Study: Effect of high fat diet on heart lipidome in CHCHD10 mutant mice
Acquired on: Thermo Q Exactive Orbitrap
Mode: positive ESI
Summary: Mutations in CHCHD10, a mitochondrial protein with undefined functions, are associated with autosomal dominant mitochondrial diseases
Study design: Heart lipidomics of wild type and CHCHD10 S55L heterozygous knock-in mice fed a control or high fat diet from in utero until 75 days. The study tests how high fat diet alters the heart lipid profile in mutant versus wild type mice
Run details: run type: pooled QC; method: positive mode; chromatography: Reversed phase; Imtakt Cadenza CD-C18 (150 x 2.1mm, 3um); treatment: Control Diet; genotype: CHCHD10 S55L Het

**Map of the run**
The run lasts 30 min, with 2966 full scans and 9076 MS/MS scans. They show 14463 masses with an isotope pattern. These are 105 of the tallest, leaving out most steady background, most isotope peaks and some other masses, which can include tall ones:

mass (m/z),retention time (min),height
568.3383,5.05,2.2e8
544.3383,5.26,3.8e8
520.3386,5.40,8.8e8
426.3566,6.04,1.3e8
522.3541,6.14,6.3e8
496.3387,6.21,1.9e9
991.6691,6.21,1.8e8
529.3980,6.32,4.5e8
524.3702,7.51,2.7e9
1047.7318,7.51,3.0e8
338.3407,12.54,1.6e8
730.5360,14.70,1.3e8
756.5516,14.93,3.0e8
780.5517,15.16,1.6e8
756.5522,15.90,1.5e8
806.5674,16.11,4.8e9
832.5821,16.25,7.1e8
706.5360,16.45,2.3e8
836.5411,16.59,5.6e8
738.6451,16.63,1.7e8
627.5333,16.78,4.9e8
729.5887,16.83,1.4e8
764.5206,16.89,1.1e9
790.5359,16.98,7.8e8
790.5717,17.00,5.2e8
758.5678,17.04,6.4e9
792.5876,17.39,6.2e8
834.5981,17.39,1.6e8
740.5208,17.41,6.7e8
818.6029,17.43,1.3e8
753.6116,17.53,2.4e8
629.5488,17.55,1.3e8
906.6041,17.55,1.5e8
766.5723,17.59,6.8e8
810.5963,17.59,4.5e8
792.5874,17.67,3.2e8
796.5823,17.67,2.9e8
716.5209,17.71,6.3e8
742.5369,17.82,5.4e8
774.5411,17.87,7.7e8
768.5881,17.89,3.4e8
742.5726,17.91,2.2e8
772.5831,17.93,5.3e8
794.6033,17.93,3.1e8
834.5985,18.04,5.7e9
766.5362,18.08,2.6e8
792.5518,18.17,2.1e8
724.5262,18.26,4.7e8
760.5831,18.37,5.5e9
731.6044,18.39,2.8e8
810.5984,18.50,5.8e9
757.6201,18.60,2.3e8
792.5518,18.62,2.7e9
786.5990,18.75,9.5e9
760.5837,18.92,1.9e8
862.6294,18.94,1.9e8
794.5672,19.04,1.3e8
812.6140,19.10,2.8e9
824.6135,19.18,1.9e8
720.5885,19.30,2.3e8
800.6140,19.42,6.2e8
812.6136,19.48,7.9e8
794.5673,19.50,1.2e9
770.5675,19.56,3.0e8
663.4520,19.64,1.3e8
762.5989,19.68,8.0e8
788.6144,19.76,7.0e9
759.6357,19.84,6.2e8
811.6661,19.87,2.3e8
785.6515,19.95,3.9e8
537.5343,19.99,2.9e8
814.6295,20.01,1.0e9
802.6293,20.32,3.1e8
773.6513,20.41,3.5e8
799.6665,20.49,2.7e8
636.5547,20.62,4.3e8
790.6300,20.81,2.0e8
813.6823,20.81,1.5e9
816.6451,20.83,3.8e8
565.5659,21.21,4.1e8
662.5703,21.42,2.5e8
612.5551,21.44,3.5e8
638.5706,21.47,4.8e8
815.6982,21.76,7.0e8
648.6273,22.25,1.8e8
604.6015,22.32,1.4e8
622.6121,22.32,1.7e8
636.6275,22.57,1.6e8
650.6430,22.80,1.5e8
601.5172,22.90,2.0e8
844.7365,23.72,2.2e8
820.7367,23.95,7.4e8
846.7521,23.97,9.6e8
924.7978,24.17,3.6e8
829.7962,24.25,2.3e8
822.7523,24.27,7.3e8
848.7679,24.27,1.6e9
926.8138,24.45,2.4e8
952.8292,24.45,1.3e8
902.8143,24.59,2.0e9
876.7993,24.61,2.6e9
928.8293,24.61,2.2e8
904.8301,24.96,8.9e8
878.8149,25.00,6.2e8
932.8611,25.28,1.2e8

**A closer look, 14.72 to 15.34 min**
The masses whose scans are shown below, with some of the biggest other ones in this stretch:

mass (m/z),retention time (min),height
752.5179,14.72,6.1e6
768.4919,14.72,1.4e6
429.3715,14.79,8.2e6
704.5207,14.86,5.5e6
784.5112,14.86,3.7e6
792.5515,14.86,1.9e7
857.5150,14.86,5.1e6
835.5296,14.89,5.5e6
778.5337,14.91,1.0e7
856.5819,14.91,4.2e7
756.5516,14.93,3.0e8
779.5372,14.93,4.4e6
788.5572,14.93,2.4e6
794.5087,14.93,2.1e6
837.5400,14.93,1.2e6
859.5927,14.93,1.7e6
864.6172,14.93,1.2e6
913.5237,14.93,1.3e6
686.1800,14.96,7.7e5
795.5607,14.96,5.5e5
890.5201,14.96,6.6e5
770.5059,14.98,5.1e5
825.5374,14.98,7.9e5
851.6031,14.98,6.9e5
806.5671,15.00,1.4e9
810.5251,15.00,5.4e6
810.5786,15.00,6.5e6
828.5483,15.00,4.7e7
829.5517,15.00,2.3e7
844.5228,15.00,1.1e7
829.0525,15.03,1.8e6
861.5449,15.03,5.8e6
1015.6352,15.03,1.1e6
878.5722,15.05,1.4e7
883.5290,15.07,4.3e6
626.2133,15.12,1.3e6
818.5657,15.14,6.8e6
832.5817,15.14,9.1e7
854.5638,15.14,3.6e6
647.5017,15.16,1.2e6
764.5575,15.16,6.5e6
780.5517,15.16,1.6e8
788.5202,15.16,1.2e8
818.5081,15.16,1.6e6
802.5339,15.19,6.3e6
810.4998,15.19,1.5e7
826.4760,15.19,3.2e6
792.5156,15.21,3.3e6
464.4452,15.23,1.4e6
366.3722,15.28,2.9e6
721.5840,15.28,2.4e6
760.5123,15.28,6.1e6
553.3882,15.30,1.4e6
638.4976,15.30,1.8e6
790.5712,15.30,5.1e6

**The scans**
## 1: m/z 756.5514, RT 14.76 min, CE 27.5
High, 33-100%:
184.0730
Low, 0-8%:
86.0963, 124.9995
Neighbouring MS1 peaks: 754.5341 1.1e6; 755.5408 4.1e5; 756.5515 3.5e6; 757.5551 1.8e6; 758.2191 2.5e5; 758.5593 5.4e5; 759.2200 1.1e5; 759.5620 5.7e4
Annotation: Likely formula C42H78NO8P ([M+H]+, ion C42H79NO8P+). (p = 0.93) Class: Glycerophospholipids.

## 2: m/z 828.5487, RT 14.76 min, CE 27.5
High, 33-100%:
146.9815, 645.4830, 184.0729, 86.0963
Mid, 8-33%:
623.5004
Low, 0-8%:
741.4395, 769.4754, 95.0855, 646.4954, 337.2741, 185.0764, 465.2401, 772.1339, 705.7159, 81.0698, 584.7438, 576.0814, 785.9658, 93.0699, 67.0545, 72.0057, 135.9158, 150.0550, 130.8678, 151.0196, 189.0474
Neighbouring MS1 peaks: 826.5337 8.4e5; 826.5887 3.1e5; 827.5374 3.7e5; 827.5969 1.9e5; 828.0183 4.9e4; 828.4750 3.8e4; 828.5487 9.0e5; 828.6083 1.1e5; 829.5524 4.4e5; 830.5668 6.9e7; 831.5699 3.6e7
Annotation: Likely formula C46H80NO8P ([M+Na]+, ion C46H80NNaO8P+). (p = 0.81). Class: Glycerophospholipids.
Peak formulas, by exact mass: 86.0963 C5H12N+ | 95.0855 C7H11+ | 146.9815 C2H5NaO4P+ | 769.4754 C43H71NaO8P+

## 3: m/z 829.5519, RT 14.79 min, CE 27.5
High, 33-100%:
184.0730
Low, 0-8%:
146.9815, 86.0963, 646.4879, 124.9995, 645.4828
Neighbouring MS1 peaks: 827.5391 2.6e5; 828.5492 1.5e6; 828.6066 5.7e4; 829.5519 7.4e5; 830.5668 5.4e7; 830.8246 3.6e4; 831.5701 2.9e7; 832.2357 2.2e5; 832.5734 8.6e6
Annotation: Best ion formula, uncertain: C46H80NNaO8P+. (p = 0.83) Class: Glycerophospholipids. What was isolated is the M+1 isotope of that ion.

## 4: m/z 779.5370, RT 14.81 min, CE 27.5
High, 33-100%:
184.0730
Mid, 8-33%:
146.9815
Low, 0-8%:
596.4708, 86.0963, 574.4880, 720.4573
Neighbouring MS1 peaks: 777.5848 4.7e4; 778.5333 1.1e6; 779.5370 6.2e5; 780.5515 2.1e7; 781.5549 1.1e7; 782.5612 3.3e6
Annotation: The ion is C42H78NNaO8P+. (p = 0.92) Class: Glycerophospholipids. What was isolated is the M+1 isotope of that ion.

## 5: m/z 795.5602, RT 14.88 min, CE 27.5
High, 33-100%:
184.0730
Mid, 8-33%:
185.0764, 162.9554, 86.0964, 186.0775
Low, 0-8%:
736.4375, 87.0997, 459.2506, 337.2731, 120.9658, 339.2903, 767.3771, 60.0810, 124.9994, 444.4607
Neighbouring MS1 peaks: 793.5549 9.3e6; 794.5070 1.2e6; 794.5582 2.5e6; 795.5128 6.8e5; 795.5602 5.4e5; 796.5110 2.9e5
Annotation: Best ion formula, uncertain: C42H81N2NaO8P+. This ion alone may not settle the call. (p = 0.89) The spectrum may be mixed.
Peak formulas, by exact mass: 86.0964 C5H12N+

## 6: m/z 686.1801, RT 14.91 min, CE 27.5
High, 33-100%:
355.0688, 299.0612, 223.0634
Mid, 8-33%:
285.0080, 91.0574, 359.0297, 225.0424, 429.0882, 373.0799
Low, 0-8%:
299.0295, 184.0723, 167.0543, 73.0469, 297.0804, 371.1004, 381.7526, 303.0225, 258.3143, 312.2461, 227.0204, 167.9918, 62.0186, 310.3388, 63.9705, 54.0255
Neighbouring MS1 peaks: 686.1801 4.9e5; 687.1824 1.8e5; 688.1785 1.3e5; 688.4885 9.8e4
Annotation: Likely siloxane background ion. (p = 0.95)

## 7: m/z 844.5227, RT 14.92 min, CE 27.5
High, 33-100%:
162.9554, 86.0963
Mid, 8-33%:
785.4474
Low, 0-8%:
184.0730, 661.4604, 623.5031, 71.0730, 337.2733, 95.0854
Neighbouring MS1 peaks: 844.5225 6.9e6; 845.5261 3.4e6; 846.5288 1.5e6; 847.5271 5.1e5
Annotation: Elutes with scan 2, and the two masses fit one molecule, C46H80NO8P, as [M+Na]+ there and [M+K]+ here. Lipid PC 38:6 (C46H80NO8P, [M+K]+); chains and positions are not fixed. This ion alone may not settle the call. (p = 0.92).
Peak formulas, by exact mass: 86.0963 C5H12N+ | 162.9554 C2H5KO4P+

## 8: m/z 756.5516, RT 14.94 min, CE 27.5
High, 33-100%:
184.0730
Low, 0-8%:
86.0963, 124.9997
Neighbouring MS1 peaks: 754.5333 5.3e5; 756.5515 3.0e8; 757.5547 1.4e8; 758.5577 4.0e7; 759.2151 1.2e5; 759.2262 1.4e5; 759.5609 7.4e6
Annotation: Likely formula C42H78NO8P ([M+H]+, ion C42H79NO8P+). (p = 0.93) Class: Glycerophospholipids.

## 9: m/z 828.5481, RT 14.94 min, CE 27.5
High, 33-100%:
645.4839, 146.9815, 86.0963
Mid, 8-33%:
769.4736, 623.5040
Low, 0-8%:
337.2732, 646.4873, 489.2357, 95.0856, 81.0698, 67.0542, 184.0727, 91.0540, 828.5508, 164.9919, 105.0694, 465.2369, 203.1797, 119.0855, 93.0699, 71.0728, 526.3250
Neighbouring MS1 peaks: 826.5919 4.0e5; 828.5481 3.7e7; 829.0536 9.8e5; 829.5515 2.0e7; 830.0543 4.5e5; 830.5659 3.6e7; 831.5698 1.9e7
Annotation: Comes out with scan 7, and the two masses fit one molecule, C46H80NO8P, as [M+K]+ there and [M+Na]+ here. So this ion is probably C46H80NNaO8P+.
Peak formulas, by exact mass: 86.0963 C5H12N+ | 146.9815 C2H5NaO4P+ | 337.2732 C21H37O3+ | 489.2357 C25H39NaO6P+ | 623.5040 C41H67O4+ | 828.5508 C46H80NNaO8P+ precursor

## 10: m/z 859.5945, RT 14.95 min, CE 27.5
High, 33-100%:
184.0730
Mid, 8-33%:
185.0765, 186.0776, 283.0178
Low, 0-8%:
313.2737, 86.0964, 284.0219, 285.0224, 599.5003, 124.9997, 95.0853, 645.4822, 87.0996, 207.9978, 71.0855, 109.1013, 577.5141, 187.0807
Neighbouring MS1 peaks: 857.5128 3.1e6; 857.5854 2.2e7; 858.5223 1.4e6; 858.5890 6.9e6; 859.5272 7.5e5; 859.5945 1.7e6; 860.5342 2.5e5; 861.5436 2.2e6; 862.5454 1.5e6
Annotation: Best ion formula, uncertain: C49H84N2O8P+. This ion alone may not settle the call. (p = 0.53).
Peak formulas, by exact mass: 86.0964 C5H12N+ | 313.2737 C19H37O3+

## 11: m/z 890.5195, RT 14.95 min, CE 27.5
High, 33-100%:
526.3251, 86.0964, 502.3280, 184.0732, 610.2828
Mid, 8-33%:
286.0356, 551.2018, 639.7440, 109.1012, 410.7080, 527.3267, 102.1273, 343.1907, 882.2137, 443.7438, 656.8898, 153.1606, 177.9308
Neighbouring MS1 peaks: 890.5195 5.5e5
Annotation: Low-mass fragments fit 109.1012 C8H13+, 102.1273 C6H16N+, 86.0964 C5H12N+.

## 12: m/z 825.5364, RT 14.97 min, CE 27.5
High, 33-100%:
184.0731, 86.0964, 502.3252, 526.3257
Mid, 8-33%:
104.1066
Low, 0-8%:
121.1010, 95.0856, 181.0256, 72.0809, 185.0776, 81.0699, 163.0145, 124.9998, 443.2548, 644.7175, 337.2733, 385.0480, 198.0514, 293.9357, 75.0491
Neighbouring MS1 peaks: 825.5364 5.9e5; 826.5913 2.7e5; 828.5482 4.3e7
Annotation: Probably PS 38:6, C44H74NO10P, as [M+NH4]+. (p = 0.74).
Peak formulas, by exact mass: 72.0809 C4H10N+ | 81.0699 C6H9+ | 86.0964 C5H12N+ | 95.0856 C7H11+ | 104.1066 C5H14NO+ | 121.1010 C9H13+ | 124.9998 C2H6O4P+ | 181.0256 C5H10O5P+ | 198.0514 C5H13NO5P+ | 337.2733 C21H37O3+

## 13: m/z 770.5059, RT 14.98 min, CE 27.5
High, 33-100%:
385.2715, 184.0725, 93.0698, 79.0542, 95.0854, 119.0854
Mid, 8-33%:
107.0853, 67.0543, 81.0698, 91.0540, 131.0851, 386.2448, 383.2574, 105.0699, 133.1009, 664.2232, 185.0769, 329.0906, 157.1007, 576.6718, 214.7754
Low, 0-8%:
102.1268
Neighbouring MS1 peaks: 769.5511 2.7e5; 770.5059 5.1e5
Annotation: Best ion formula, uncertain: C45H73NO7P+. (p = 0.90). Class: Glycerophospholipids.
Peak formulas, by exact mass: 67.0543 C5H7+ | 79.0542 C6H7+ | 81.0698 C6H9+ | 91.0540 C7H7+ | 93.0698 C7H9+ | 95.0854 C7H11+ | 102.1268 C6H16N+ | 105.0699 C8H9+ | 107.0853 C8H11+ | 119.0854 C9H11+ | 131.0851 C10H11+ | 133.1009 C10H13+ | 157.1007 C12H13+ | 383.2574 C25H35O3+ | 385.2715 C18H42O6P+ | 386.2448 C20H37NO4P+

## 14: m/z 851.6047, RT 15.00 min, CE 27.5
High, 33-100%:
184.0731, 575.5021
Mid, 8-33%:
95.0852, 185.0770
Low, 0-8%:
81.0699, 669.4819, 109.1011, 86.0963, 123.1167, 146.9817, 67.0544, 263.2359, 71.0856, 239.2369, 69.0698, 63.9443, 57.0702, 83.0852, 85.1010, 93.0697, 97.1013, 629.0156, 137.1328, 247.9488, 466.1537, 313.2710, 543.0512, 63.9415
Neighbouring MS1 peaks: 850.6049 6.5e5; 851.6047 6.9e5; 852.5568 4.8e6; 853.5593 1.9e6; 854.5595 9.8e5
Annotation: Low-mass fragments fit 123.1167 C9H15+, 109.1011 C8H13+, 95.0852 C7H11+, 86.0963 C5H12N+, 81.0699 C6H9+.

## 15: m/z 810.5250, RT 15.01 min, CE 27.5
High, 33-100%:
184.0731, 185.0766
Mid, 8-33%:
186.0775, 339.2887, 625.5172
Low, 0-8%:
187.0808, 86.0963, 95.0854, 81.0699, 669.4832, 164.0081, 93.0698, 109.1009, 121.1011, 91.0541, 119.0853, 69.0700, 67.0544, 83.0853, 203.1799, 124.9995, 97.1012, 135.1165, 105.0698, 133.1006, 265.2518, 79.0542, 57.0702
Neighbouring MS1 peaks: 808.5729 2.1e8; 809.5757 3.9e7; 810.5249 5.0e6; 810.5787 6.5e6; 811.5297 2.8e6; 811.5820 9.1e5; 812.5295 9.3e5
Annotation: The ion is C44H77NO10P+. (p = 1.00). Class: Glycerophospholipids.
Peak formulas, by exact mass: 86.0963 C5H12N+ | 95.0854 C7H11+ | 339.2887 C21H39O3+
Structure candidates, most likely first: CCCCCCCCCCCCCCCC(=O)OCC(COP(=O)([O-])OCC[N+](C)(C)C)OC(=O)CCCC=CCC1C=CC(=O)C1=CC1OC1CCCCC as [M+H]+ (10%) | CCCCCC(=O)C=CC=CCCCCCCCC(=O)OCC(COP(=O)(O)OCC[N+](C)(C)C)OC(=O)CCCCCCCCc1oc(CCC)c(C)c1C as [M+H]+ (9%) | CCC=CCC(O)C=CC=CCCCCCCCC(=O)OC(COC(=O)CCCCCCCCc1oc(CCC)c(C)c1C)COP(=O)(O)OCC[N+](C)(C)C as [M+H]+ (7%) | CCC=CCC=CC=CC(O)CCCCCCCC(=O)OC(COC(=O)CCCCCCCCc1oc(CCC)c(C)c1C)COP(=O)(O)OCC[N+](C)(C)C as [M+H]+ (7%) | CCCCCC=CC=CC(=O)CCCCCCCC(=O)OCC(COP(=O)(O)OCC[N+](C)(C)C)OC(=O)CCCCCCCCc1oc(CCC)c(C)c1C as [M+H]+ (7%) | something else (60%)

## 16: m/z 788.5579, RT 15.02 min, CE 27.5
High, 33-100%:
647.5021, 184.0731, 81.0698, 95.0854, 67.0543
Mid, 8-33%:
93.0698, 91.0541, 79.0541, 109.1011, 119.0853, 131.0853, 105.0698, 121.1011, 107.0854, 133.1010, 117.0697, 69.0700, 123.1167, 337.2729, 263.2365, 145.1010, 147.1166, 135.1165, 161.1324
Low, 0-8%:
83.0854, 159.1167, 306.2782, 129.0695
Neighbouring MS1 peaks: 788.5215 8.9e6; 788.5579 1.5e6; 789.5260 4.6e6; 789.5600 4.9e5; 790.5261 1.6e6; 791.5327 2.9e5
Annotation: Best ion formula, uncertain: C46H79NO7P+. (p = 0.60) The spectrum may be mixed.
Peak formulas, by exact mass: 67.0543 C5H7+ | 69.0700 C5H9+ | 79.0541 C6H7+ | 81.0698 C6H9+ | 83.0854 C6H11+ | 91.0541 C7H7+ | 93.0698 C7H9+ | 95.0854 C7H11+ | 105.0698 C8H9+ | 107.0854 C8H11+ | 109.1011 C8H13+ | 117.0697 C9H9+ | 119.0853 C9H11+ | 121.1011 C9H13+ | 123.1167 C9H15+ | 129.0695 C10H9+ | 131.0853 C10H11+ | 133.1010 C10H13+ | 135.1165 C10H15+ | 145.1010 C11H13+ | 147.1166 C11H15+ | 159.1167 C12H15+ | 161.1324 C12H17+ | 263.2365 C18H31O+ | 306.2782 C20H36NO+ | 337.2729 C21H37O3+

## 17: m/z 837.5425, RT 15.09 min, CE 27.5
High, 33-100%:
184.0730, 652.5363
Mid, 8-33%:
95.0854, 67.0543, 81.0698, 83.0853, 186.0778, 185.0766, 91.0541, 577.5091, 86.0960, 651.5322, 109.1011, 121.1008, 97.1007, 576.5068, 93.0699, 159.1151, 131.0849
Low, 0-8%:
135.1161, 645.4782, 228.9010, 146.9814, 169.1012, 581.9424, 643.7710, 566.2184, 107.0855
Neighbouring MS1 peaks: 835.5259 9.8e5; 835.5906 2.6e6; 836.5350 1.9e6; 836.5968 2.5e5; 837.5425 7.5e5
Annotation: Low-mass fragments fit 169.1012 C13H13+, 135.1161 C10H15+, 131.0849 C10H11+, 121.1008 C9H13+, 109.1011 C8H13+, 107.0855 C8H11+, 97.1007 C7H13+, 95.0854 C7H11+, 93.0699 C7H9+, 91.0541 C7H7+, 86.0960 C5H12N+, 83.0853 C6H11+, 81.0698 C6H9+, 67.0543 C5H7+.

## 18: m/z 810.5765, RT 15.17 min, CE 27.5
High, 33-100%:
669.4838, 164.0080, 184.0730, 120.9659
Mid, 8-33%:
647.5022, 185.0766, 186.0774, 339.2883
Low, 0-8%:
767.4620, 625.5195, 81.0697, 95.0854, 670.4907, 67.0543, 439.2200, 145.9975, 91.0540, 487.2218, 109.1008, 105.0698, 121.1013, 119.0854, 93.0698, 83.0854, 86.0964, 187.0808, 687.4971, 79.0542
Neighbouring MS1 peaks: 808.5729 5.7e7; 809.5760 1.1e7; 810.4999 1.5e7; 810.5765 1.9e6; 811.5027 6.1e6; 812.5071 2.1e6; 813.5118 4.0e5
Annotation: Low-mass fragments fit 95.0854 C7H11+, 91.0540 C7H7+, 81.0697 C6H9+, 67.0543 C5H7+. The spectrum may be mixed.

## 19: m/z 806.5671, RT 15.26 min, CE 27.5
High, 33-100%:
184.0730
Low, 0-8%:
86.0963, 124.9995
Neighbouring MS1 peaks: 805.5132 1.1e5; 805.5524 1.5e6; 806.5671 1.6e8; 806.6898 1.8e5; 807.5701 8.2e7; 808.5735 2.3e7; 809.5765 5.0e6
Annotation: This mass peaks at the same time as that of scan 7, and the two masses fit one molecule, C46H80NO8P, as [M+K]+ there and [M+H]+ here. Lipid PC 38:6 (C46H80NO8P, [M+H]+); chains and positions are not fixed. (p = 0.96)

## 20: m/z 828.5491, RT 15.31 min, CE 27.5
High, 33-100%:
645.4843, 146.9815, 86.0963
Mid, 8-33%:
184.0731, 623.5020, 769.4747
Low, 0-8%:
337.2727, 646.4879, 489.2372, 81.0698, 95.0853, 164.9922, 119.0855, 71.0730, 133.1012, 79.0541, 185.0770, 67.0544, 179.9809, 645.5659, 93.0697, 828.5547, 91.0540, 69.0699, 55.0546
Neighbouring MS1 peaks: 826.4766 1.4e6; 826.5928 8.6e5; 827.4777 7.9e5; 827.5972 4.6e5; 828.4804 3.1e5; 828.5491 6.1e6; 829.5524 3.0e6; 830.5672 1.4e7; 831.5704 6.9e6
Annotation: This mass peaks at the same time as that of scan 7, and the two masses fit one molecule, C46H80NO8P, as [M+K]+ there and [M+Na]+ here. So this ion is probably C46H80NNaO8P+.
Peak formulas, by exact mass: 81.0698 C6H9+ | 86.0963 C5H12N+ | 146.9815 C2H5NaO4P+ | 337.2727 C21H37O3+ | 489.2372 C25H39NaO6P+ | 769.4747 C43H71NaO8P+ | 828.5547 C46H80NNaO8P+ precursor

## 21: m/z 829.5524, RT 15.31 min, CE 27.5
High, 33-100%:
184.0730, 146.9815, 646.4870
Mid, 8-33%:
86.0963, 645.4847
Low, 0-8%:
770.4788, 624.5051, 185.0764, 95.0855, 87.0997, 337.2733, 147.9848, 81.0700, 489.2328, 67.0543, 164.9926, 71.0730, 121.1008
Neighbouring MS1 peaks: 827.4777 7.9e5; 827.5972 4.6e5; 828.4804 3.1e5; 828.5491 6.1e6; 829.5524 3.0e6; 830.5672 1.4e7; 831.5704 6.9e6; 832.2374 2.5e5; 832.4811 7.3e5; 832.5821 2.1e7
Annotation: Best ion formula, uncertain: C46H80NNaO8P+. (p = 0.81) Class: Glycerophospholipids. What was isolated is the M+1 isotope of that ion.

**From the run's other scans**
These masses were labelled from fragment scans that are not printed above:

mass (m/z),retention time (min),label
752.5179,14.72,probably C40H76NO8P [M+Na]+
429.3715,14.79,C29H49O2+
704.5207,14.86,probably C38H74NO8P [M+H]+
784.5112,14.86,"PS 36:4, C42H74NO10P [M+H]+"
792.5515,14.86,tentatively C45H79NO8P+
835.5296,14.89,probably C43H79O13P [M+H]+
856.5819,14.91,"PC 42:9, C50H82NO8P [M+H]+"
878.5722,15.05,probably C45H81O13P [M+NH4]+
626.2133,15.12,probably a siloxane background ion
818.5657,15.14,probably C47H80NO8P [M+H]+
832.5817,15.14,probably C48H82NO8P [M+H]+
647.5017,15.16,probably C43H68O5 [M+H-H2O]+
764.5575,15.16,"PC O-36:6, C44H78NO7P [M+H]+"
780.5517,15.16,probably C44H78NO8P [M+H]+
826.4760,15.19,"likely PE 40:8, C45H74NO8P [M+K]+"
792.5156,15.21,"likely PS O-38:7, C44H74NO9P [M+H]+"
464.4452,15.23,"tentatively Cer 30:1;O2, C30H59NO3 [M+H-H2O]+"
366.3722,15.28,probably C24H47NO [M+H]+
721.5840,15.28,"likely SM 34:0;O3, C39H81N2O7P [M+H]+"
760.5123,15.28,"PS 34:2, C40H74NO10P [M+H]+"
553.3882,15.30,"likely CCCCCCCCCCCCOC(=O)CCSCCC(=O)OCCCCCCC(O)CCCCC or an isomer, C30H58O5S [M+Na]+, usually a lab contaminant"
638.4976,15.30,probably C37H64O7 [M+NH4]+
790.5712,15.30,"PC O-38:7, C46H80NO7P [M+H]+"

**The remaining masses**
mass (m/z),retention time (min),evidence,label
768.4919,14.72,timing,probably [M+K]+ of the molecule that gives 752.5179 (C40H76NO8P)
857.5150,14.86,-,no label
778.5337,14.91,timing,probably [M+Na]+ of the molecule that gives 756.5516 (C42H78NO8P)
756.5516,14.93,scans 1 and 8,probably C42H78NO8P [M+H]+
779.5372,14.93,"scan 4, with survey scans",probably an isotope peak of 778.5337
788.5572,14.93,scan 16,tentatively C46H79NO7P+ (the spectrum may be mixed)
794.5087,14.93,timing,probably [M+K]+ of the molecule that gives 756.5516 (C42H78NO8P)
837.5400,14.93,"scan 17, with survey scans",probably an isotope peak of 835.5296
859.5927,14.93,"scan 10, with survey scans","probably an isotope peak of 856.5819, and not the ion that its scan alone suggests"
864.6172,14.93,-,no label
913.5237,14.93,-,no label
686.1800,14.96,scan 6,probably a siloxane background ion
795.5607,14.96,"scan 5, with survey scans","probably an isotope peak of 792.5515, and not the ion that its scan alone suggests"
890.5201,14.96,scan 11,no label
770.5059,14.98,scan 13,tentatively C45H73NO7P+
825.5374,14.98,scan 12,"likely PS 38:6, C44H74NO10P [M+NH4]+"
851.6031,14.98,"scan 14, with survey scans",probably an isotope peak of 850.6038
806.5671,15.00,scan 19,"PC 38:6, C46H80NO8P [M+H]+"
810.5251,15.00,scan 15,C44H77NO10P+
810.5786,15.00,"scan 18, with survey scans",probably an isotope peak of 806.5671
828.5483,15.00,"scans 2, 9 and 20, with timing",probably [M+Na]+ of the molecule that gives 806.5671 (PC 38:6)
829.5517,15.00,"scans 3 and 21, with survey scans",probably an isotope peak of 828.5483
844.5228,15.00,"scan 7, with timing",probably [M+K]+ of the molecule that gives 806.5671 (PC 38:6)
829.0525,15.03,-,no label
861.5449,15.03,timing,probably [M+H]+ of the molecule that gives 878.5722 (C45H81O13P)
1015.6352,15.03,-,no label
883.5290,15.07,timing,probably [M+Na]+ of the molecule that gives 878.5722 (C45H81O13P)
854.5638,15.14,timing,probably [M+Na]+ of the molecule that gives 832.5817 (C48H82NO8P)
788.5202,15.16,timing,probably [M+H]+ of the molecule that gives 826.4760 (likely PE 40:8)
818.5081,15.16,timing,probably [M+K]+ of the molecule that gives 780.5517 (C44H78NO8P)
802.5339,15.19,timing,probably [M+Na]+ of the molecule that gives 780.5517 (C44H78NO8P)
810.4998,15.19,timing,probably [M+Na]+ of the molecule that gives 826.4760 (likely PE 40:8)

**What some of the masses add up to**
- At 14.72 min, 2 masses probably come from one molecule, C40H76NO8P: 752.5179 [M+Na]+ and 768.4919 [M+K]+.
- At 14.93 min, 3 masses probably come from one molecule, C42H78NO8P: 756.5516 [M+H]+, 778.5337 [M+Na]+ and 794.5087 [M+K]+.
- At 15.00 min, 3 masses probably come from one molecule, PC 38:6 (C46H80NO8P): 806.5671 [M+H]+, 828.5483 [M+Na]+ and 844.5228 [M+K]+.
- At 15.05 min, 3 masses probably come from one molecule, C45H81O13P: 878.5722 [M+NH4]+, 861.5449 [M+H]+ and 883.5290 [M+Na]+.
- At 15.14 min, 2 masses probably come from one molecule, C48H82NO8P: 832.5817 [M+H]+ and 854.5638 [M+Na]+.
- At 15.16 min, 3 masses probably come from one molecule, C44H78NO8P: 780.5517 [M+H]+, 802.5339 [M+Na]+ and 818.5081 [M+K]+.
- At 15.19 min, 3 masses probably come from one molecule, likely PE 40:8 (C45H74NO8P): 826.4760 [M+K]+, 788.5202 [M+H]+ and 810.4998 [M+Na]+.